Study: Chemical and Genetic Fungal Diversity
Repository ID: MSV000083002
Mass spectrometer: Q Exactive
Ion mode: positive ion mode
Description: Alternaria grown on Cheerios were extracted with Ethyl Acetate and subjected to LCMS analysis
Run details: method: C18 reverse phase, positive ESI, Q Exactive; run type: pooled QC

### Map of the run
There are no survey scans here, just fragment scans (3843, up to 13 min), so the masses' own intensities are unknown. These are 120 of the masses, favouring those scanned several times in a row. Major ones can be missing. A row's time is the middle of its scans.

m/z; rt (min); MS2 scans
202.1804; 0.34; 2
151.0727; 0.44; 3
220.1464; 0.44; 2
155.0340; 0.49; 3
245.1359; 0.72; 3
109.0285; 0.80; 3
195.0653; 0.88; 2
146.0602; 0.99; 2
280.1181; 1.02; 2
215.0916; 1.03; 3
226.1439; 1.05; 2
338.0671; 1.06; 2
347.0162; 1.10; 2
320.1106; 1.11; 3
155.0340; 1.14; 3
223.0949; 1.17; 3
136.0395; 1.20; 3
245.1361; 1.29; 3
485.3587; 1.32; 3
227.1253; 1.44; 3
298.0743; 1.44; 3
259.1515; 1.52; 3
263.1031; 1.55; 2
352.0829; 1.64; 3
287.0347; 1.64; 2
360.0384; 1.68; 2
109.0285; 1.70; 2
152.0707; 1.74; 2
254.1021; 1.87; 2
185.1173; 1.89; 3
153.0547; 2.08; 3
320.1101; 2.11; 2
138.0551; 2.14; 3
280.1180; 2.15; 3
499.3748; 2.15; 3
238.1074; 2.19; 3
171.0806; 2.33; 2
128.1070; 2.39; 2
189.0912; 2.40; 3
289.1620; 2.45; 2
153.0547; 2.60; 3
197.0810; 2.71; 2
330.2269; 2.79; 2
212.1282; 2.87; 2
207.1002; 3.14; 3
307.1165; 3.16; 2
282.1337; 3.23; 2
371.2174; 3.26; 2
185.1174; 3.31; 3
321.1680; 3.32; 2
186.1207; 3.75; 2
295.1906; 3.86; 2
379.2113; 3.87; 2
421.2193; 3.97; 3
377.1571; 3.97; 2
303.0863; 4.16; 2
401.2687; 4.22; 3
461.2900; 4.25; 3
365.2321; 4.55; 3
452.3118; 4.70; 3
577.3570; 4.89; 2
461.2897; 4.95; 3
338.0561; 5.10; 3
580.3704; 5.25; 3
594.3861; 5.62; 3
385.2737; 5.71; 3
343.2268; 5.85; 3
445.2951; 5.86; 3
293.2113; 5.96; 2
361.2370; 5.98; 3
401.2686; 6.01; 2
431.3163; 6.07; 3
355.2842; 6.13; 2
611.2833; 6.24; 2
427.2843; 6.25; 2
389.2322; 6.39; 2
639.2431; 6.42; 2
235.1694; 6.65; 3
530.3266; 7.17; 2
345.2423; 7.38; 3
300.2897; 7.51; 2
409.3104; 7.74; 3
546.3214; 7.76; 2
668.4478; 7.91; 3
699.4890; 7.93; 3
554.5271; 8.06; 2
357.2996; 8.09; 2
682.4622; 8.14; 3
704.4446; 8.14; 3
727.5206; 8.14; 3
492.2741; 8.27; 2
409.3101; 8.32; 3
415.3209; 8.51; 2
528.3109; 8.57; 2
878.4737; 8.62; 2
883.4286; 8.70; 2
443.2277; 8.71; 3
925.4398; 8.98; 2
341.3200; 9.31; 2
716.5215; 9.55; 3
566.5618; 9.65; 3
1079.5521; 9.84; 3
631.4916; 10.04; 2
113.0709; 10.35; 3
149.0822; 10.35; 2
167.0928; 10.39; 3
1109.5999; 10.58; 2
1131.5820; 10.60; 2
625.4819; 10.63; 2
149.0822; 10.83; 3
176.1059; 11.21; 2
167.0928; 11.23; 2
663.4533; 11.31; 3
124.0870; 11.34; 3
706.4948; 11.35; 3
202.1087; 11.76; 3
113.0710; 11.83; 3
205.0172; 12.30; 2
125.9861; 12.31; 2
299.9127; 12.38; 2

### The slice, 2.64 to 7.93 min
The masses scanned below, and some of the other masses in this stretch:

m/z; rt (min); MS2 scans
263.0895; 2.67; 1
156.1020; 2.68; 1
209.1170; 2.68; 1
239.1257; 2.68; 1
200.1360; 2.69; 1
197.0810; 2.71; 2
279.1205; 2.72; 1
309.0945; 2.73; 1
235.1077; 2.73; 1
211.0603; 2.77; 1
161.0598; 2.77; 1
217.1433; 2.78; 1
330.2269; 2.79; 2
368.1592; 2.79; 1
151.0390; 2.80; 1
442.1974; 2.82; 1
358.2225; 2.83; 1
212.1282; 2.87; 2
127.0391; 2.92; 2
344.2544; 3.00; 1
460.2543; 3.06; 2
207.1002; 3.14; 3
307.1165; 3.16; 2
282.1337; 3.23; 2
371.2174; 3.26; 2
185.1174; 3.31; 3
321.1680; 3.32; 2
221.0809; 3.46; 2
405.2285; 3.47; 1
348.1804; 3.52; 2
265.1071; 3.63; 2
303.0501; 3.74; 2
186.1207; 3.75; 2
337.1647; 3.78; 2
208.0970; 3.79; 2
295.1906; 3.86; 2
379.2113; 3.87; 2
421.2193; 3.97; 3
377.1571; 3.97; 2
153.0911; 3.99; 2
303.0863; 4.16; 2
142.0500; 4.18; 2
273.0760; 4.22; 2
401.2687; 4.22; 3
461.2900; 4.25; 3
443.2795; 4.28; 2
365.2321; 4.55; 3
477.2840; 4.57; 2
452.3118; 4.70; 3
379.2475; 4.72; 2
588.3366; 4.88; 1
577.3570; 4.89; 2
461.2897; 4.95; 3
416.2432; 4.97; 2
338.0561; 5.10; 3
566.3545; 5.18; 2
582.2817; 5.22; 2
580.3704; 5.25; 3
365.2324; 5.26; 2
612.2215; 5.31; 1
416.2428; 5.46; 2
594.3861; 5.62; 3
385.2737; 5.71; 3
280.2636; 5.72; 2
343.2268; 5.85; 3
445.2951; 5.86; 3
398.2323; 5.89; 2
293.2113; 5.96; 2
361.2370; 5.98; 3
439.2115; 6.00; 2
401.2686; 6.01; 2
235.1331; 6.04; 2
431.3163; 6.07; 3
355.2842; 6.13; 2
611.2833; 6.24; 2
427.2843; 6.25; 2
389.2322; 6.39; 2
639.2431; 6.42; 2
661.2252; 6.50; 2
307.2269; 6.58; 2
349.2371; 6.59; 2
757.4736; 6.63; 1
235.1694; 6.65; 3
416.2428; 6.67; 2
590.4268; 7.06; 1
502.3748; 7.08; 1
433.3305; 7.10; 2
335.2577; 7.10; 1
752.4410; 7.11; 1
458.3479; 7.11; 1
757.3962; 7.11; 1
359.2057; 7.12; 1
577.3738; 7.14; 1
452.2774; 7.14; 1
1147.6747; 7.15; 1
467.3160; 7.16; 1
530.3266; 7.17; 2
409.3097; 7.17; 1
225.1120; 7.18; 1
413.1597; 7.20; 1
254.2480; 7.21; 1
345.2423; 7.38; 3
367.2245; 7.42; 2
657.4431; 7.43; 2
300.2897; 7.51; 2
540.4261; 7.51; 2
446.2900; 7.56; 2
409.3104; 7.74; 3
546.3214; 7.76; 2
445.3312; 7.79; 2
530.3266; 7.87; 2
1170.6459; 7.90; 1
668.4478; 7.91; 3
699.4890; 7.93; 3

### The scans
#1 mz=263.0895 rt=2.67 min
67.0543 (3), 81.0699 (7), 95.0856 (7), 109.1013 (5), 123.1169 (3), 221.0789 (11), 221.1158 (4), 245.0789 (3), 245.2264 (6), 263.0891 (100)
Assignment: Precursor loses H2O to 245.0789, C2H2O to 221.0789. By mass alone: 123.1169 C9H15+, 109.1013 C8H13+, 95.0856 C7H11+, 81.0699 C6H9+, 67.0543 C5H7+. Formula: undetermined. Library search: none.

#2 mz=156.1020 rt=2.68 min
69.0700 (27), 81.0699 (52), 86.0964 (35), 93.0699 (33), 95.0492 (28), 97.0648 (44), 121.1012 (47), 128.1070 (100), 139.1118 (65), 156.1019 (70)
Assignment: Tentatively Bemegride, CCC1(C)CC(=O)NC(=O)C1 or a related isomer (C8H13NO2, [M+H]+).
Assigned peaks:
69.0700 C5H9+ (C3H5NO2 lost)
81.0699 C6H9+ (C2H5NO2 lost)
86.0964 C5H12N+ (C3H2O2 lost)
93.0699 C7H9+ (CH5NO2 lost)
95.0492 C6H7O+ (C2H7NO lost)
97.0648 C6H9O+ (C2H5NO lost)
128.1070 C7H14NO+ (CO lost)
156.1019 C8H14NO2+ (precursor)
Ranked candidates for C8H13NO2 [M+H]+:
Bemegride, CCC1(C)CC(=O)NC(=O)C1: 0.35
3,3-diethylpyrrolidine-2,5-dione, CCC1(CC)CC(=O)NC1=O: 0.05
not listed: 0.60

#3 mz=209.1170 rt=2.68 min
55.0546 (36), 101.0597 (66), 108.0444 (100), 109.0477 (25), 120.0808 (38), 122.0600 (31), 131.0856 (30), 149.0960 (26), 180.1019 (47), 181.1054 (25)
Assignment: Precursor loses C2H4O2 to 149.0960. By mass alone: 149.0960 C10H13O+, 131.0856 C10H11+, 101.0597 C5H9O2+, 55.0546 C4H7+. Formula: undetermined. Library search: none.

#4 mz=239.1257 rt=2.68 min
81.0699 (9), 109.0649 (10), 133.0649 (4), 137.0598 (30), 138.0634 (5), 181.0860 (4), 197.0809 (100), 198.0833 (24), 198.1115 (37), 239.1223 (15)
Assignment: Ion formula C11H20NaO4+; adduct and structure open. Another ion of the same compound would help confirm this. Much of the strong signal is not assigned to this ion.

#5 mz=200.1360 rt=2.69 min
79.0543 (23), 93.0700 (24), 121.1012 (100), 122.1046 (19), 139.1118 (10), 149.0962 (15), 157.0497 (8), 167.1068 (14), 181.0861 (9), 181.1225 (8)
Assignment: Ion C11H19O3+, likely [M+H]+ of C11H18O3; structure open. What was isolated is the M+1 isotope of that ion.

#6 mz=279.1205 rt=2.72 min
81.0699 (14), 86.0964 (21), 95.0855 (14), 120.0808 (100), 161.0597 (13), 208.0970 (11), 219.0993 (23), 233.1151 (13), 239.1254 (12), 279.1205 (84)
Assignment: Precursor loses CH2O2 to 233.1151, C2H4O2 to 219.0993. By mass alone: 120.0808 C8H10N+, 95.0855 C7H11+, 86.0964 C5H12N+, 81.0699 C6H9+. Commonly read as 120.0808 (phenylalanine immonium), 86.0964 (leucine or isoleucine immonium), though other structures fit. Formula: undetermined. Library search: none.

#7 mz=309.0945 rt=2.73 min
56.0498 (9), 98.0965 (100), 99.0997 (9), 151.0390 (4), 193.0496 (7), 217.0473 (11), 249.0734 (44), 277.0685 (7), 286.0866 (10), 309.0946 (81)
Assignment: Ion C13H18NaO7+, likely [M+Na]+ of C13H18O7; structure open.

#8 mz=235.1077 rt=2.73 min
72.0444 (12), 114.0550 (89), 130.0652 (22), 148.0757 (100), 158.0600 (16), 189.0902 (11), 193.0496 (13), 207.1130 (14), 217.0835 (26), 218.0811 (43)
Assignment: Tentatively N-[3-(2-formamidophenyl)-3-oxopropyl]acetamide, CC(=O)NCCC(=O)c1ccccc1NC=O or a related isomer (C12H14N2O3, [M+H]+).
Assigned peaks:
72.0444 C3H6NO+
114.0550 C5H8NO2+
130.0652 C9H8N+
148.0757 C9H10NO+ (C3H5NO2 lost)
158.0600 C10H8NO+ (C2H7NO2 lost)
207.1130 C11H15N2O2+ (CO lost)
218.0811 C12H12NO3+ (NH3 lost)
Ranked candidates for C12H14N2O3 [M+H]+:
N-[3-(2-formamidophenyl)-3-oxopropyl]acetamide, CC(=O)NCCC(=O)c1ccccc1NC=O: 0.38
not listed: 0.62

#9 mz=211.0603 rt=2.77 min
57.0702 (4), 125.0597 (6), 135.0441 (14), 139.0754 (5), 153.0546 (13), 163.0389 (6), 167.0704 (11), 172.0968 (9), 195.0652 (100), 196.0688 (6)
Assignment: Ion formula probably C10H11O5+.

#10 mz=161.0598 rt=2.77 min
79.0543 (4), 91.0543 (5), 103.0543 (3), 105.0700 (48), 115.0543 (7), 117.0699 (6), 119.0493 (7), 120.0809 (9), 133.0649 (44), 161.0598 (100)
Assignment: Precursor loses CO to 133.0649, C2H2O to 119.0493, CO2 to 117.0699, CH2O2 to 115.0543. Formula candidates: C10H9O2+, score 0.95. If C10H9O2+: assigned ions: 133.0649 C9H9O+, 119.0493 C8H7O+, 117.0699 C9H9+, 115.0543 C9H7+, 105.0700 C8H9+, 103.0543 C8H7+, 91.0543 C7H7+, 79.0543 C6H7+. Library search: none.

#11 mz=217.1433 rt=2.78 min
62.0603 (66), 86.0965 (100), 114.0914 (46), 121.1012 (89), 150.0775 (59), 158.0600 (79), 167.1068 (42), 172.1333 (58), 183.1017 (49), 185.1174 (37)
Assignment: Precursor loses CH4O to 185.1174. By mass alone: 172.1333 C9H18NO2+, 86.0965 C5H12N+. Commonly read as 86.0965 (leucine or isoleucine immonium), though other structures fit. Formula: undetermined. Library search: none.

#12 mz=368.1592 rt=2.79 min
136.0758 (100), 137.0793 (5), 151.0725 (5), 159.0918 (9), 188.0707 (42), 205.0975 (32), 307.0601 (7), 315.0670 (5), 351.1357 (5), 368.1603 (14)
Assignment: Likely YW dipeptide, NC(Cc1ccc(O)cc1)C(=O)NC(Cc1c[nH]c2ccccc12)C(=O)O or a close isomer (C20H21N3O4, [M+H]+).
Assigned peaks:
136.0758 C8H10NO+
159.0918 C10H11N2+
188.0707 C11H10NO2+
205.0975 C11H13N2O2+
368.1603 C20H22N3O4+ (precursor)

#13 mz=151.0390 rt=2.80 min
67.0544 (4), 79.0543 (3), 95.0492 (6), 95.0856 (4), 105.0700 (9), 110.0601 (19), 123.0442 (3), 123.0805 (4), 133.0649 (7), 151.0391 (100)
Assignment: Ion formula C8H7O3+; adduct and structure open. Another ion of the same compound would help confirm this.

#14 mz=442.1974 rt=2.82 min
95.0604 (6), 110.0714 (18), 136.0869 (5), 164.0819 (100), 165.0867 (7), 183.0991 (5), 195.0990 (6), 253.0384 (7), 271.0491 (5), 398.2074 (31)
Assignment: Ion C23H28N3O6+, likely [M+H]+ of C23H27N3O6; structure open.
Assigned peaks:
95.0604 C5H7N2+
110.0714 C5H8N3+
136.0869 C7H10N3+
164.0819 C8H10N3O+
398.2074 C22H28N3O4+ (CO2 lost)

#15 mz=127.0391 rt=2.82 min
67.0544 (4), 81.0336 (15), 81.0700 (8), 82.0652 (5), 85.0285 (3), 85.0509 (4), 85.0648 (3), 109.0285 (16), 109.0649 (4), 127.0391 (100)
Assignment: Precursor loses H2O to 109.0285, C2H2O to 85.0285, CH2O2 to 81.0336. By mass alone: 109.0285 C6H5O2+, 85.0285 C4H5O2+, 81.0336 C5H5O+, 67.0544 C5H7+. Formula: undetermined. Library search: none.

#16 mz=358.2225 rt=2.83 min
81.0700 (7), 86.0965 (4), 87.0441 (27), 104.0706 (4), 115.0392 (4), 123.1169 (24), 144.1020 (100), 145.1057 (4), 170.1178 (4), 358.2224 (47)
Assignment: Ion C18H32NO6+, likely [M+H]+ of C18H31NO6; structure open.
Assigned peaks:
81.0700 C6H9+
87.0441 C4H7O2+
104.0706 C4H10NO2+
115.0392 C5H7O3+
123.1169 C9H15+
144.1020 C7H14NO2+
358.2224 C18H32NO6+ (precursor)

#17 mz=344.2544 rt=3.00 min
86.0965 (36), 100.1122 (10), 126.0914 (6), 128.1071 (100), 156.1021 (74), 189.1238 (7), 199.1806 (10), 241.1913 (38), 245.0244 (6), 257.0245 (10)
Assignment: Ion C17H34N3O4+, likely [M+H]+ of C17H33N3O4; structure open.
Assigned peaks:
86.0965 C5H12N+
100.1122 C6H14N+
126.0914 C7H12NO+
128.1071 C7H14NO+
156.1021 C8H14NO2+
189.1238 C8H17N2O3+
199.1806 C11H23N2O+
241.1913 C13H25N2O2+

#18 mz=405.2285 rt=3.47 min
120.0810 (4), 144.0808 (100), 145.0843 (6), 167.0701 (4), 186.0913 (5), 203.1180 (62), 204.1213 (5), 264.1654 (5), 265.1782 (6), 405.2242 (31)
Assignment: Ion formula C24H29N4O2+; adduct and structure open. Likely class: Indoles and derivatives.
Assigned peaks:
144.0808 C10H10N+
186.0913 C12H12NO+
203.1180 C12H15N2O+
405.2242 C24H29N4O2+ (precursor)

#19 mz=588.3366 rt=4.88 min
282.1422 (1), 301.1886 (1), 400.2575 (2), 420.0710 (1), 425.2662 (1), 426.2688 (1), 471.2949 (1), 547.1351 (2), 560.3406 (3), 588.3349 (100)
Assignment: Ion C28H47N5NaO7+, likely [M+Na]+ of C28H47N5O7; structure open. Likely class: Peptidomimetics.
Assigned peaks:
282.1422 C11H21N3NaO4+
301.1886 C16H26N2NaO2+
400.2575 C21H35N3NaO3+
426.2688 C18H37N5NaO5+
471.2949 C24H40N4NaO4+
560.3406 C27H47N5NaO6+ (CO lost)
588.3349 C28H47N5NaO7+ (precursor)

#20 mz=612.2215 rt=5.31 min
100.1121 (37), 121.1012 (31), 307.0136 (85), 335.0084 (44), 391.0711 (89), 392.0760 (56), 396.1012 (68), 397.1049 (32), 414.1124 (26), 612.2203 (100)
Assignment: By mass alone: 121.1012 C9H13+, 100.1121 C6H14N+. Formula: undetermined. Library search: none.

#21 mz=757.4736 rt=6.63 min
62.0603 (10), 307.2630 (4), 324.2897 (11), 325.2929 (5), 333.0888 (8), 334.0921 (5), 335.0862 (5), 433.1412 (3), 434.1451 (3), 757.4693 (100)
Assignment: Ion formula probably C38H70NaO13+. Another ion of the same compound would help confirm this.

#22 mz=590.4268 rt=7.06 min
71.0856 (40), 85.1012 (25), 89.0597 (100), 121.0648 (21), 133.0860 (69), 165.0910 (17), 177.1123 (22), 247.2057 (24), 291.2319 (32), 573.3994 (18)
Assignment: Tentatively CCCCCCCCCc1ccc(OCCOCCOCCOCCOCCOCCOCCOCCO)cc1 or a related isomer (C31H56O9, [M+NH4]+). Likely class: Phenol ethers.
Assigned peaks:
71.0856 C5H11+
85.1012 C6H13+
121.0648 C8H9O+
165.0910 C10H13O2+
247.2057 C17H27O+
291.2319 C19H31O2+
573.3994 C31H57O9+ (NH3 lost)
Ranked candidates for C31H56O9 [M+NH4]+:
CCCCCCCCCc1ccc(OCCOCCOCCOCCOCCOCCOCCOCCO)cc1: 0.30
CCCCCCC(C)(C)c1ccc(OCCOCCOCCOCCOCCOCCOCCOCCO)cc1: 0.20
not listed: 0.50

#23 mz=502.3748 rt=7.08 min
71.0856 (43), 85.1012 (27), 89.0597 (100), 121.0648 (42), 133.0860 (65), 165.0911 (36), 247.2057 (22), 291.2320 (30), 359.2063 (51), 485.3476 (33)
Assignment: Ion C27H52NO7+, likely [M+NH4]+ of C27H48O7; structure open. Likely class: Benzene and substituted derivatives.
Assigned peaks:
71.0856 C5H11+
85.1012 C6H13+
121.0648 C8H9O+
165.0911 C10H13O2+
247.2057 C17H27O+
359.2063 C18H31O7+
485.3476 C27H49O7+ (NH3 lost)
Ranked candidates for C27H48O7 [M+NH4]+:
CCCCCCC(C)(C)c1ccc(OCCOCCOCCOCCOCCOCCO)cc1: 0.21
CCCCCCCCCc1ccc(OCCOCCOCCOCCOCCOCCO)cc1: 0.14
not listed: 0.65

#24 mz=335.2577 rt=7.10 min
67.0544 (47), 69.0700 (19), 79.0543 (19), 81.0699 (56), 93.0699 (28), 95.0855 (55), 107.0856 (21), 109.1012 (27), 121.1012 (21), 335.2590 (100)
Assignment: Tentatively the lipid MG 18:3 (C21H36O4, [M+H-H2O]+).
Assigned peaks:
67.0544 C5H7+
69.0700 C5H9+
79.0543 C6H7+
81.0699 C6H9+
93.0699 C7H9+
95.0855 C7H11+
107.0856 C8H11+
109.1012 C8H13+
121.1012 C9H13+
335.2590 C21H35O3+ (precursor)

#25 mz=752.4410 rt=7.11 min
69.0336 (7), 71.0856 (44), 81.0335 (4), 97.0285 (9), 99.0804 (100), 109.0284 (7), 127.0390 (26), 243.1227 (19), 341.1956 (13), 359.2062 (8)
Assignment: Ion formula probably C36H66NO15+.
Assigned peaks:
69.0336 C4H5O+
71.0856 C5H11+
81.0335 C5H5O+
97.0285 C5H5O2+
99.0804 C6H11O+
109.0284 C6H5O2+
127.0390 C6H7O3+
243.1227 C12H19O5+
341.1956 C18H29O6+
359.2062 C18H31O7+

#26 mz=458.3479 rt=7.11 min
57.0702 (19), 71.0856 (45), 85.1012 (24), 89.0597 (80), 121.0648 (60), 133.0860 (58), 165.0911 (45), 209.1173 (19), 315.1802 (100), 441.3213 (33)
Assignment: Ion C25H48NO6+, likely [M+NH4]+ of C25H44O6; structure open. Likely class: Benzene and substituted derivatives.
Assigned peaks:
57.0702 C4H9+
71.0856 C5H11+
85.1012 C6H13+
121.0648 C8H9O+
165.0911 C10H13O2+
209.1173 C12H17O3+
315.1802 C16H27O6+
441.3213 C25H45O6+ (NH3 lost)
Ranked candidates for C25H44O6 [M+NH4]+:
CCCCCCC(C)(C)c1ccc(OCCOCCOCCOCCOCCO)cc1: 0.28
CCCCCCCCCc1ccc(OCCOCCOCCOCCOCCO)cc1: 0.14
not listed: 0.58

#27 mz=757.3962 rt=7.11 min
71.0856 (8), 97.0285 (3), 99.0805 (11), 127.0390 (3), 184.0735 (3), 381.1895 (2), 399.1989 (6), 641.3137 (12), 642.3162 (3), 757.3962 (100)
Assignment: Ion C36H62NaO15+, likely [M+Na]+ of C36H62O15; structure open.
Assigned peaks:
71.0856 C5H11+
97.0285 C5H5O2+
99.0805 C6H11O+
127.0390 C6H7O3+
381.1895 C18H30NaO7+
399.1989 C18H32NaO8+
641.3137 C30H50NaO13+
757.3962 C36H62NaO15+ (precursor)

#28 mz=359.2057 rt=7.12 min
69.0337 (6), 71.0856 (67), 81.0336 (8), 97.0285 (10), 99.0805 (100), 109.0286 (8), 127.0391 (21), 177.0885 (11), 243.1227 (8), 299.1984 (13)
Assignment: Ion formula C18H31O7+; adduct and structure open. This scan alone may not settle the call.
Assigned peaks:
69.0337 C4H5O+
71.0856 C5H11+
81.0336 C5H5O+
97.0285 C5H5O2+
99.0805 C6H11O+
109.0286 C6H5O2+
127.0391 C6H7O3+
243.1227 C12H19O5+

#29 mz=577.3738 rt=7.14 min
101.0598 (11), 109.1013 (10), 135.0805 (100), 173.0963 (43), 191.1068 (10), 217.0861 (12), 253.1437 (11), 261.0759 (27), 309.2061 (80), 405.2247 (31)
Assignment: Ion C33H53O8+, likely [M+H]+ of C33H52O8; structure open.
Assigned peaks:
101.0598 C5H9O2+
109.1013 C8H13+
135.0805 C9H11O+
173.0963 C12H13O+
191.1068 C12H15O2+
217.0861 C13H13O3+
253.1437 C14H21O4+
261.0759 C14H13O5+
309.2061 C18H29O4+
Ranked candidates for C33H52O8 [M+H]+:
CCCCOCCOCC(O)COc1ccc(C(C)(C)c2ccc(OCC(O)COCCOCCCC)cc2)cc1 (in silico): 0.17
not listed: 0.83

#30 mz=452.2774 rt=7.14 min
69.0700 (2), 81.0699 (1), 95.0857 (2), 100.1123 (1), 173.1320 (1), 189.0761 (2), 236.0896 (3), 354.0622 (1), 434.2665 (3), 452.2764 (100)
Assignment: Ion C26H39NNaO4+, likely [M+Na]+ of C26H39NO4; structure open. This scan alone may not settle the call.
Assigned peaks:
69.0700 C5H9+
81.0699 C6H9+
95.0857 C7H11+
100.1123 C6H14N+
173.1320 C13H17+
189.0761 C9H12NNaO2+•
236.0896 C10H15NNaO4+
434.2665 C26H37NNaO3+ (H2O lost)
452.2764 C26H39NNaO4+ (precursor)

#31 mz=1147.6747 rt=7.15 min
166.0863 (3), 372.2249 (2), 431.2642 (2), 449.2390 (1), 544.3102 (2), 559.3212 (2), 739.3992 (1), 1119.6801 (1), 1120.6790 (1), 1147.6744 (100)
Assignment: Ion C57H92N10NaO13+, likely [M+Na]+ of C57H92N10O13; structure open. Another ion of the same compound would help confirm this.
Assigned peaks:
166.0863 C9H12NO2+
1119.6801 C56H92N10NaO12+ (CO lost)
1147.6744 C57H92N10NaO13+ (precursor)

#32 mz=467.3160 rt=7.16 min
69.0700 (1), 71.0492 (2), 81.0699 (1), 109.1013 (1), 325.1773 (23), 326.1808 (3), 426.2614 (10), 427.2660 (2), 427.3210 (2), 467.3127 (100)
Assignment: By mass alone: 109.1013 C8H13+, 81.0699 C6H9+, 71.0492 C4H7O+, 69.0700 C5H9+. Formula: undetermined. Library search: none.

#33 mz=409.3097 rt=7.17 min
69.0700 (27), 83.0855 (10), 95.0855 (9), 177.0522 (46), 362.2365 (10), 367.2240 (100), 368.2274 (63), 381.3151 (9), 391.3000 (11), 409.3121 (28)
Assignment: Ion formula probably C28H41O2+. Much of the strong signal is not assigned to this ion.

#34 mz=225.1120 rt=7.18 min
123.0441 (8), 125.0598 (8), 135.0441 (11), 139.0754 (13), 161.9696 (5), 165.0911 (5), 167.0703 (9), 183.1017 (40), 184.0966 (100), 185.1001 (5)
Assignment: Ion C12H17O4+, likely [M+H]+ of C12H16O4; structure open. Much of the strong signal is not assigned to this ion.

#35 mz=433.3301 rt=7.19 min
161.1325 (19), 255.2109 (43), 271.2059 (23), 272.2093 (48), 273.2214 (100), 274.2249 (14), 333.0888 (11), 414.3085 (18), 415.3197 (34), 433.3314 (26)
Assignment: Tentatively Barbourgenin, CC1C2C(CC3C4CCC5CC(O)CCC5(C)C4CCC32C)OC12CCC(CO)CO2 or a related isomer (C27H44O4, [M+H]+).
Assigned peaks:
161.1325 C12H17+
255.2109 C19H27+
271.2059 C19H27O+
273.2214 C19H29O+
415.3197 C27H43O3+ (H2O lost)
433.3314 C27H45O4+ (precursor)

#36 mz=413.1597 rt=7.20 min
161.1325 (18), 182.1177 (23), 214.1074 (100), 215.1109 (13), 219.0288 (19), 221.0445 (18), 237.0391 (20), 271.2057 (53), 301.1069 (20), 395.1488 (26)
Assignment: Ion formula probably C23H25O7+. Another ion of the same compound would help confirm this. Much of the strong signal is not assigned to this ion.

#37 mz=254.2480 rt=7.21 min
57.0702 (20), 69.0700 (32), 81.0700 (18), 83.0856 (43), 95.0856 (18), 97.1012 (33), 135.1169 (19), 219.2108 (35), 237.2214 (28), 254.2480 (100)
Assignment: Ion C16H32NO+, likely [M+H]+ of C16H31NO; structure open. Likely class: Fatty Acyls.
Assigned peaks:
57.0702 C4H9+
69.0700 C5H9+
81.0700 C6H9+
83.0856 C6H11+
95.0856 C7H11+
97.1012 C7H13+
135.1169 C10H15+
219.2108 C16H27+ (H2O + NH3 lost)
237.2214 C16H29O+ (NH3 lost)
254.2480 C16H32NO+ (precursor)

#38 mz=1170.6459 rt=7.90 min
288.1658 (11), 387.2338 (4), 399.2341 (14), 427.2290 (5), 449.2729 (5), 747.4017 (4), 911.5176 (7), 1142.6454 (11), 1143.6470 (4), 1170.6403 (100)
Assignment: Formula: undetermined. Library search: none.

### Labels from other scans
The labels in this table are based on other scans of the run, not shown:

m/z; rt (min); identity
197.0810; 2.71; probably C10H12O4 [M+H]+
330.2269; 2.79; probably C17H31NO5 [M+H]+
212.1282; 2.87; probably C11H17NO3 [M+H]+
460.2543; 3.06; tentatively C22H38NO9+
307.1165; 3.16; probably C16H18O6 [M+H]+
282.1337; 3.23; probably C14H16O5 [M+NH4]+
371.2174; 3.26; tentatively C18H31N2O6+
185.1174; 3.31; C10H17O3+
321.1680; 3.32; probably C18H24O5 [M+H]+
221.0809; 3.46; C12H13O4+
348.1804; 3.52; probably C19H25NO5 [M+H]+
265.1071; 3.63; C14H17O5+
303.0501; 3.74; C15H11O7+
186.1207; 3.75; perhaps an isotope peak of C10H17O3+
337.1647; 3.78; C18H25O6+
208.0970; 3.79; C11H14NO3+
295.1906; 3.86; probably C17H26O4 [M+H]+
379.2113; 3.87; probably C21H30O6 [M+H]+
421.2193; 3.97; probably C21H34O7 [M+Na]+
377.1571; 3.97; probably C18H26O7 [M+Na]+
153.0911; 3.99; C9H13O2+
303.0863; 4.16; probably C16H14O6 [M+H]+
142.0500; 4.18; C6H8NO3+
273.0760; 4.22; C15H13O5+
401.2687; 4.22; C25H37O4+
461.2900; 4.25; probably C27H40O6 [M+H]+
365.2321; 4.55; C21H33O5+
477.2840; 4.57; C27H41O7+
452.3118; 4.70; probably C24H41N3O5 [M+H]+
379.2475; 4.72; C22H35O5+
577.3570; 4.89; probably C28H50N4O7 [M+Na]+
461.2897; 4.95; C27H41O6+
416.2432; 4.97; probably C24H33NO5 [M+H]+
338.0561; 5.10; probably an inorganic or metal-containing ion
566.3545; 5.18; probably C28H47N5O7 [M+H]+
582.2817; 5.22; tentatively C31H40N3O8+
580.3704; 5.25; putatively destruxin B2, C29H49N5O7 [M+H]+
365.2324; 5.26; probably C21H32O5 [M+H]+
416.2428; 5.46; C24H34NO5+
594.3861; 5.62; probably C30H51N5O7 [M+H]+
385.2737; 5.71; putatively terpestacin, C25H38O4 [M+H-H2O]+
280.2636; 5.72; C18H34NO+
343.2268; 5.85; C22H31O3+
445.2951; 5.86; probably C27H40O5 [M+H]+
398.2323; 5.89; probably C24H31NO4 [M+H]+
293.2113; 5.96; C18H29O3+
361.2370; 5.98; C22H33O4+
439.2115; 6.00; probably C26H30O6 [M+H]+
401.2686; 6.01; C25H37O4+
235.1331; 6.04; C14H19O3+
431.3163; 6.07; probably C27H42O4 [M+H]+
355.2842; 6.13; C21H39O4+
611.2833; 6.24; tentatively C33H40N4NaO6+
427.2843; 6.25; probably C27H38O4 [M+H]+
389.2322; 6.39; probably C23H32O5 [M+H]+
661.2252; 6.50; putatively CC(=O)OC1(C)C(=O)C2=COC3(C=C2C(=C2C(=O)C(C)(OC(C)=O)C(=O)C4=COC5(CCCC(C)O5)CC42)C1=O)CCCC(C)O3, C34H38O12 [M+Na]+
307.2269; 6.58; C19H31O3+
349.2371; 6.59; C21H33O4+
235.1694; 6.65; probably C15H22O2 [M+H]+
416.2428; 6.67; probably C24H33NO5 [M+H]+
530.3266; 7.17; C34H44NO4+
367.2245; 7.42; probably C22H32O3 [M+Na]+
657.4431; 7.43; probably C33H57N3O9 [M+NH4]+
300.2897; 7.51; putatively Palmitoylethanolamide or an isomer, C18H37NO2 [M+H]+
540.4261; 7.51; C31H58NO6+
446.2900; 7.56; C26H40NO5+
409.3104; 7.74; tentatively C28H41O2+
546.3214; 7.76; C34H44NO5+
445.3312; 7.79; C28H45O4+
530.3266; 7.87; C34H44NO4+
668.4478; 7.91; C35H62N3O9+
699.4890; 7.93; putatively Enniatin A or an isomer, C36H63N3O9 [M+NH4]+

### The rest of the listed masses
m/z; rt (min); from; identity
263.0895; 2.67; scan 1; unknown
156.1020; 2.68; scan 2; tentatively Bemegride or an isomer, C8H13NO2 [M+H]+
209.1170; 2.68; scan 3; unknown
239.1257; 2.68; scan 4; probably C11H20NaO4+ (the spectrum may be mixed)
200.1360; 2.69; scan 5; perhaps an isotope peak of C11H19O3+
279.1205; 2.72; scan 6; unknown
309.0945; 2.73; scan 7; probably C13H18O7 [M+Na]+
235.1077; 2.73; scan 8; tentatively N-[3-(2-formamidophenyl)-3-oxopropyl]acetamide or an isomer, C12H14N2O3 [M+H]+
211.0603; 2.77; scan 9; tentatively C10H11O5+
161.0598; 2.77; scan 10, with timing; probably [M+H-2H2O]+ of the molecule that gives 197.0810 (C10H12O4)
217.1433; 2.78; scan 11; unknown
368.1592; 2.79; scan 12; likely YW dipeptide or an isomer, C20H21N3O4 [M+H]+
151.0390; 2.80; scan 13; probably C8H7O3+
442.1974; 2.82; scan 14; probably C23H27N3O6 [M+H]+
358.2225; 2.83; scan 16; probably C18H31NO6 [M+H]+
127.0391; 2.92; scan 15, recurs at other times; unknown (perhaps background, or a peak's tail)
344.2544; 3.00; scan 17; probably C17H33N3O4 [M+H]+
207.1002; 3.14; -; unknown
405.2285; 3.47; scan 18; C24H29N4O2+
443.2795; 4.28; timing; probably [M+H-H2O]+ of the molecule that gives 461.2900 (C27H40O6)
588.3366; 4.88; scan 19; probably C28H47N5O7 [M+Na]+
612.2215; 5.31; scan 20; unknown
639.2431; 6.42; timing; probably [M+H]+ of the molecule that gives 661.2252 (C34H38O12)
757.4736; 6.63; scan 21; tentatively C38H70NaO13+
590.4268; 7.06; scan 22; tentatively CCCCCCCCCc1ccc(OCCOCCOCCOCCOCCOCCOCCOCCO)cc1 or an isomer, C31H56O9 [M+NH4]+, usually a lab contaminant
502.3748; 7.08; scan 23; probably C27H48O7 [M+NH4]+
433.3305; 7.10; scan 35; tentatively Barbourgenin or an isomer, C27H44O4 [M+H]+
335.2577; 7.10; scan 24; tentatively MG 18:3, C21H36O4 [M+H-H2O]+
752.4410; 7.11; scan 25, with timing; probably [M+NH4]+ of the molecule that gives 757.3962 (C36H62O15)
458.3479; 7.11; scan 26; probably C25H44O6 [M+NH4]+
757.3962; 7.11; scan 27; probably C36H62O15 [M+Na]+
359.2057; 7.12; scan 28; probably C18H31O7+
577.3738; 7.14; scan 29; probably C33H52O8 [M+H]+
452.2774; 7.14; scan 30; probably C26H39NO4 [M+Na]+
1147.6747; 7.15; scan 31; probably C57H92N10O13 [M+Na]+
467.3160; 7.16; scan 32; unknown
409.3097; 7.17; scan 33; tentatively C28H41O2+ (the spectrum may be mixed)
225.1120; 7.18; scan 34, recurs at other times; probably C12H16O4 [M+H]+ (the spectrum may be mixed) (perhaps background, or a peak's tail)
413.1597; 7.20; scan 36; tentatively C23H25O7+ (the spectrum may be mixed)
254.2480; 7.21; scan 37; probably C16H31NO [M+H]+
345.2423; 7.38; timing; probably [M+H]+ of the molecule that gives 367.2245 (C22H32O3)
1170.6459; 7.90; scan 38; unknown

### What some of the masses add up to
- At 2.71 min, 2 masses probably come from one molecule, C10H12O4: 197.0810 [M+H]+ and 161.0598 [M+H-2H2O]+.
- At 4.25 min, 2 masses probably come from one molecule, C27H40O6: 461.2900 [M+H]+ and 443.2795 [M+H-H2O]+.
- At 6.50 min, 2 masses probably come from one molecule, putatively CC(=O)OC1(C)C(=O)C2=COC3(C=C2C(=C2C(=O)C(C)(OC(C)=O)C(=O)C4=COC5(CCCC(C)O5)CC42)C1=O)CCCC(C)O3 (C34H38O12): 661.2252 [M+Na]+ and 639.2431 [M+H]+.
- At 7.11 min, 2 masses probably come from one molecule, C36H62O15: 757.3962 [M+Na]+ and 752.4410 [M+NH4]+.
- At 7.42 min, 2 masses probably come from one molecule, C22H32O3: 367.2245 [M+Na]+ and 345.2423 [M+H]+.